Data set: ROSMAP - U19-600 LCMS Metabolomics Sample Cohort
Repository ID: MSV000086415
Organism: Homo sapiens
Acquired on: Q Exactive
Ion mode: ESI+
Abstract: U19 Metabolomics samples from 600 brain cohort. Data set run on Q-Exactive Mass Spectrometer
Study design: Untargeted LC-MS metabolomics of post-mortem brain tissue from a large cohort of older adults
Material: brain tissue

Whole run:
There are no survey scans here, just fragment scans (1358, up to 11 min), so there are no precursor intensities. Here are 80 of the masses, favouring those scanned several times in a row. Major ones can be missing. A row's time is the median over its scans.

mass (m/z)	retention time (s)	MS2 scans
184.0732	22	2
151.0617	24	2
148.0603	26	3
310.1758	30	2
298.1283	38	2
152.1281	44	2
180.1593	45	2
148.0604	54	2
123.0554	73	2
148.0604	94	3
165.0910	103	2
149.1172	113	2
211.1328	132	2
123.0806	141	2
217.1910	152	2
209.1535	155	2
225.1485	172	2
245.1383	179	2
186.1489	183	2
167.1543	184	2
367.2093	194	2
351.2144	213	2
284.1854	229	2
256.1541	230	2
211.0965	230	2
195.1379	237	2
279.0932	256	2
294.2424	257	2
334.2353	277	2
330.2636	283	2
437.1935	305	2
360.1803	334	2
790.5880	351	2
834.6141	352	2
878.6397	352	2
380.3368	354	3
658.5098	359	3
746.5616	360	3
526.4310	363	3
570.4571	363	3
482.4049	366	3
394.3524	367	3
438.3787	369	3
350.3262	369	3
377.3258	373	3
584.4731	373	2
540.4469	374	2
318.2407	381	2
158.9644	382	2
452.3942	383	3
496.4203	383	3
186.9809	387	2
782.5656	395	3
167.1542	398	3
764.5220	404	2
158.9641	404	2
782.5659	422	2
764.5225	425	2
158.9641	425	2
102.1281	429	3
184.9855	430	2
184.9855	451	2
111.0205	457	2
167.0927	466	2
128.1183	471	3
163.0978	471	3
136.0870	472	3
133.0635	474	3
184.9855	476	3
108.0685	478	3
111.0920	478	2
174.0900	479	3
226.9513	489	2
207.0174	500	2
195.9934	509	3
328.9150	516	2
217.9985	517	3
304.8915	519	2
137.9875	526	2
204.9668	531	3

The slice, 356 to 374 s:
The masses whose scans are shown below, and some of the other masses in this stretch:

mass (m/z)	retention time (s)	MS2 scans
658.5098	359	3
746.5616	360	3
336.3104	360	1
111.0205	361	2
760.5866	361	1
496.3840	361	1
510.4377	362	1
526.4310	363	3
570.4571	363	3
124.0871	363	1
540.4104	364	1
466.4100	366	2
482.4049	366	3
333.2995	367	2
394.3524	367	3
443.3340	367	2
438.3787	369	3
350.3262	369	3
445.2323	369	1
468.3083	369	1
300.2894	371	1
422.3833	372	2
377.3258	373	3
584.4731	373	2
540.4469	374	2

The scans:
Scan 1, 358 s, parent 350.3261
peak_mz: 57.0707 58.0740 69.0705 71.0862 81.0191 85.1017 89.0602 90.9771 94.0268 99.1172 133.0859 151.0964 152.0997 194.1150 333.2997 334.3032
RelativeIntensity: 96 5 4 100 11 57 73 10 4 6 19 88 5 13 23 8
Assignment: [M+NH4]+ of C19H40O4; a weak lead is 2-[2-(2-tridecoxyethoxy)ethoxy]ethanol, CCCCCCCCCCCCCOCCOCCOCCO or something close to it.
Peak formulas, by exact mass:
  57.0707 = C4H9+
  69.0705 = C5H9+
  71.0862 = C5H11+
  85.1017 = C6H13+
  99.1172 = C7H15+
  151.0964 = C6H15O4+
  333.2997 = C19H41O4+ (loss of NH3)

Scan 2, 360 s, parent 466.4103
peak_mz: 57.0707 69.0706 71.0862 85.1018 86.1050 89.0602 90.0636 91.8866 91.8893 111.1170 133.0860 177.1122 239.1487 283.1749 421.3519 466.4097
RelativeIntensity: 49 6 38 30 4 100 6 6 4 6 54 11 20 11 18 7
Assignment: [M+NH4]+ of C25H52O6; a weak lead is CCCCCCCCCCCCCCCOCCOCCOCCOCCOCCO or something close to it.
Peak formulas, by exact mass:
  57.0707 = C4H9+
  69.0706 = C5H9+
  71.0862 = C5H11+
  85.1018 = C6H13+
  111.1170 = C8H15+
  239.1487 = C10H23O6+
  466.4097 = C25H56NO6+ precursor

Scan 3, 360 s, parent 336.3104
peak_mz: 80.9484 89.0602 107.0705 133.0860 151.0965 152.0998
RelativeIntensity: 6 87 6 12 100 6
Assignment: [M+NH4]+ of C18H38O4; probably Triethylene Glycol Monododecyl Ether, CCCCCCCCCCCCOCCOCCOCCO or a near isomer. Likely class: Organooxygen compounds.
Peak formulas, by exact mass:
  107.0705 = C4H11O3+
  151.0965 = C6H15O4+

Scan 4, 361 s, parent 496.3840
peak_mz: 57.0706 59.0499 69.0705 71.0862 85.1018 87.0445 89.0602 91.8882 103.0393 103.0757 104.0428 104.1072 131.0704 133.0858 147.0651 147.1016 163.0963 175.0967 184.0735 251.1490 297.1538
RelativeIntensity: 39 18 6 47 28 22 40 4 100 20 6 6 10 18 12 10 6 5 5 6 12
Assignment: [M+NH4]+ of C25H50O8; a weak lead is CCCCCCCCCCCCCOCCOCCOCCOCCOCCOCC(=O)O or something close to it. Likely class: Carboxylic acids and derivatives.
Peak formulas, by exact mass:
  57.0706 = C4H9+
  59.0499 = C3H7O+
  69.0705 = C5H9+
  71.0862 = C5H11+
  85.1018 = C6H13+
  87.0445 = C4H7O2+
  89.0602 = C4H9O2+
  103.0393 = C4H7O3+
  103.0757 = C5H11O2+
  131.0704 = C6H11O3+
  133.0858 = C6H13O3+
  147.0651 = C6H11O4+
  147.1016 = C7H15O3+
  163.0963 = C7H15O4+
  175.0967 = C8H15O4+
  251.1490 = C11H23O6+

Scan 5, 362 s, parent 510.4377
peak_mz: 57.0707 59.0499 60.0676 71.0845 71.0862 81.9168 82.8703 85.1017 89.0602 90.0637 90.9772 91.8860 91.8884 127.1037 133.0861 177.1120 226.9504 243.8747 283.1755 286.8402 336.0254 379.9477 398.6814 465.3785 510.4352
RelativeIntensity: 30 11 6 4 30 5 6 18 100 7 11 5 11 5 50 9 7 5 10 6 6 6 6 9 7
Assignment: [M+NH4]+ of C27H56O7; a weak lead is CCCCCCCCCCCCCCCOCCOCCOCCOCCOCCOCCO or something close to it. Likely class: Organooxygen compounds.
Peak formulas, by exact mass:
  57.0707 = C4H9+
  59.0499 = C3H7O+
  71.0862 = C5H11+
  85.1017 = C6H13+
  283.1755 = C12H27O7+
  465.3785 = C25H53O7+ (loss of C2H7N)
  510.4352 = C27H60NO7+ precursor

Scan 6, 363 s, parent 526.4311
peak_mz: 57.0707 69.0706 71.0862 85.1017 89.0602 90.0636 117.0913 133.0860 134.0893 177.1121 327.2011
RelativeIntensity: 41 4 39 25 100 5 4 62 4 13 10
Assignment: [M+NH4]+ of C27H56O8; a weak lead is CCCCCCCCCCCCCOCCOCCOCCOCCOCCOCCOCCO or something close to it. Likely class: Organooxygen compounds.
Peak formulas, by exact mass:
  57.0707 = C4H9+
  69.0706 = C5H9+
  71.0862 = C5H11+
  85.1017 = C6H13+
  117.0913 = C6H13O2+
  327.2011 = C14H31O8+

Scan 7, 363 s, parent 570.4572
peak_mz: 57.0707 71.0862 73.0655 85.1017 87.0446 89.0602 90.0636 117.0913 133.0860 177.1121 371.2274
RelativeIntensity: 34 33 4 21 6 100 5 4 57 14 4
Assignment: [M+NH4]+ of C29H60O9; a weak lead is CCCCCCCCCCCCCOCCOCCOCCOCCOCCOCCOCCOCCO or something close to it. Likely class: Organooxygen compounds.
Peak formulas, by exact mass:
  57.0707 = C4H9+
  71.0862 = C5H11+
  73.0655 = C4H9O+
  85.1017 = C6H13+
  87.0446 = C4H7O2+
  89.0602 = C4H9O2+
  117.0913 = C6H13O2+
  133.0860 = C6H13O3+
  177.1121 = C8H17O4+
  371.2274 = C16H35O9+
Candidates for C29H60O9 [M+NH4]+, with the chance of each:
  CCCCCCCCCCCCCOCCOCCOCCOCCOCCOCCOCCOCCO: 0.41
  CC(C)CCCCCCCCCCOCCOCCOCCOCCOCCOCCOCCOCCO: 0.10
  none of these: 0.49

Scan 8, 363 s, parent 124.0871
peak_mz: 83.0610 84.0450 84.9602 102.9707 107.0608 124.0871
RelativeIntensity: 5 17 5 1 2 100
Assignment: Best ion formula, uncertain: C6H10N3+.

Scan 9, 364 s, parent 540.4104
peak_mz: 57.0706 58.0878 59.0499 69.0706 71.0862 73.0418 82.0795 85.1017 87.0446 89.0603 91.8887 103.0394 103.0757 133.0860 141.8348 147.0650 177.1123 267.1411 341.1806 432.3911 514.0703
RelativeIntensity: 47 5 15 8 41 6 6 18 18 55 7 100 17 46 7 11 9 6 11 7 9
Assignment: [M+NH4]+ of C27H54O9; a weak lead is CCCCCCCCCCCCCOCCOCCOCCOCCOCCOCCOCC(=O)O or something close to it. Likely class: Carboxylic acids and derivatives.
Peak formulas, by exact mass:
  57.0706 = C4H9+
  59.0499 = C3H7O+
  69.0706 = C5H9+
  71.0862 = C5H11+
  85.1017 = C6H13+
  87.0446 = C4H7O2+
  89.0603 = C4H9O2+
  103.0394 = C4H7O3+
  103.0757 = C5H11O2+
  133.0860 = C6H13O3+
  147.0650 = C6H11O4+
  177.1123 = C8H17O4+
  341.1806 = C14H29O9+

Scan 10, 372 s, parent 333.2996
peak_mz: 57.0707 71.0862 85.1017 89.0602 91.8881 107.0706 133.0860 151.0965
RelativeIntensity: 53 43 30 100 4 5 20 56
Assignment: This mass peaks at the same time as that of scan 1, and together they fit one molecule, C19H40O4, as [M+NH4]+ there and [M+H]+ here. [M+H]+ of C19H40O4; a weak lead is 2-[2-(2-tridecoxyethoxy)ethoxy]ethanol, CCCCCCCCCCCCCOCCOCCOCCO or something close to it.
Peak formulas, by exact mass:
  57.0707 = C4H9+
  71.0862 = C5H11+
  85.1017 = C6H13+
  107.0706 = C4H11O3+
  151.0965 = C6H15O4+

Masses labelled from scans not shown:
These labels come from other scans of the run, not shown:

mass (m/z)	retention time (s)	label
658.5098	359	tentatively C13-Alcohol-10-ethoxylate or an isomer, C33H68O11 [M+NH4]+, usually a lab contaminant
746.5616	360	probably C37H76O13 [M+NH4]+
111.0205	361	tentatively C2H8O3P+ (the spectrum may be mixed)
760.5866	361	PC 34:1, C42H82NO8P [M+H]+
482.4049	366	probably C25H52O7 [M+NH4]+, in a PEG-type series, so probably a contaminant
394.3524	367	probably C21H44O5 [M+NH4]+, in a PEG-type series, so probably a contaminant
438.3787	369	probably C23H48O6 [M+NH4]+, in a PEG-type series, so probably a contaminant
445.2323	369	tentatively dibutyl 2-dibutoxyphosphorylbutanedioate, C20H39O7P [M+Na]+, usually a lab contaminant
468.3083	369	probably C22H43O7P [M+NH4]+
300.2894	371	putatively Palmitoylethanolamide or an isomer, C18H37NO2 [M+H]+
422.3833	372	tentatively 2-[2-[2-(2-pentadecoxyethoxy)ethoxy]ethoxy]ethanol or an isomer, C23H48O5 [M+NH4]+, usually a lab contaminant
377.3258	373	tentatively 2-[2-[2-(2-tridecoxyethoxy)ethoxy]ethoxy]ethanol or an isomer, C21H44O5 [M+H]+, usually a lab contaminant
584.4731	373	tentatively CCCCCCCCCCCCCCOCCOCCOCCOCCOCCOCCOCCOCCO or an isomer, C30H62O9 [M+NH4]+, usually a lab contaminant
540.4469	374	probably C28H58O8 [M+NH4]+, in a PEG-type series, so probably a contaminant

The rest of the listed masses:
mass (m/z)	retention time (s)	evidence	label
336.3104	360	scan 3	likely Triethylene Glycol Monododecyl Ether or an isomer, C18H38O4 [M+NH4]+, usually a lab contaminant
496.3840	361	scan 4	tentatively CCCCCCCCCCCCCOCCOCCOCCOCCOCCOCC(=O)O or an isomer, C25H50O8 [M+NH4]+, usually a lab contaminant
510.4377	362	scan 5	tentatively CCCCCCCCCCCCCCCOCCOCCOCCOCCOCCOCCO or an isomer, C27H56O7 [M+NH4]+, usually a lab contaminant
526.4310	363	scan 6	tentatively CCCCCCCCCCCCCOCCOCCOCCOCCOCCOCCOCCO or an isomer, C27H56O8 [M+NH4]+, usually a lab contaminant
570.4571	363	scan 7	tentatively CCCCCCCCCCCCCOCCOCCOCCOCCOCCOCCOCCOCCO or an isomer, C29H60O9 [M+NH4]+, usually a lab contaminant
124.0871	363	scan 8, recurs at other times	tentatively C6H10N3+ (perhaps background, or a peak's tail)
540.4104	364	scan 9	tentatively CCCCCCCCCCCCCOCCOCCOCCOCCOCCOCCOCC(=O)O or an isomer, C27H54O9 [M+NH4]+, usually a lab contaminant
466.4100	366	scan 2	tentatively CCCCCCCCCCCCCCCOCCOCCOCCOCCOCCO or an isomer, C25H52O6 [M+NH4]+, usually a lab contaminant
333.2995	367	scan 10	tentatively 2-[2-(2-tridecoxyethoxy)ethoxy]ethanol or an isomer, C19H40O4 [M+H]+, usually a lab contaminant
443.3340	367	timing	probably [M+Na]+ of the molecule that gives 438.3787 (C23H48O6), in a PEG-type series, so probably a contaminant
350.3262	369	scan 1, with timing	probably [M+NH4]+ of the molecule that gives 333.2995 (tentatively 2-[2-(2-tridecoxyethoxy)ethoxy]ethanol or an isomer), usually a lab contaminant

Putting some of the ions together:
- At 367 s, 2 masses probably come from one molecule, tentatively 2-[2-(2-tridecoxyethoxy)ethoxy]ethanol or an isomer (C19H40O4), usually a lab contaminant: 333.2995 [M+H]+ and 350.3262 [M+NH4]+.
- At 369 s, 2 masses probably come from one molecule, C23H48O6, in a PEG-type series, so probably a contaminant: 438.3787 [M+NH4]+ and 443.3340 [M+Na]+.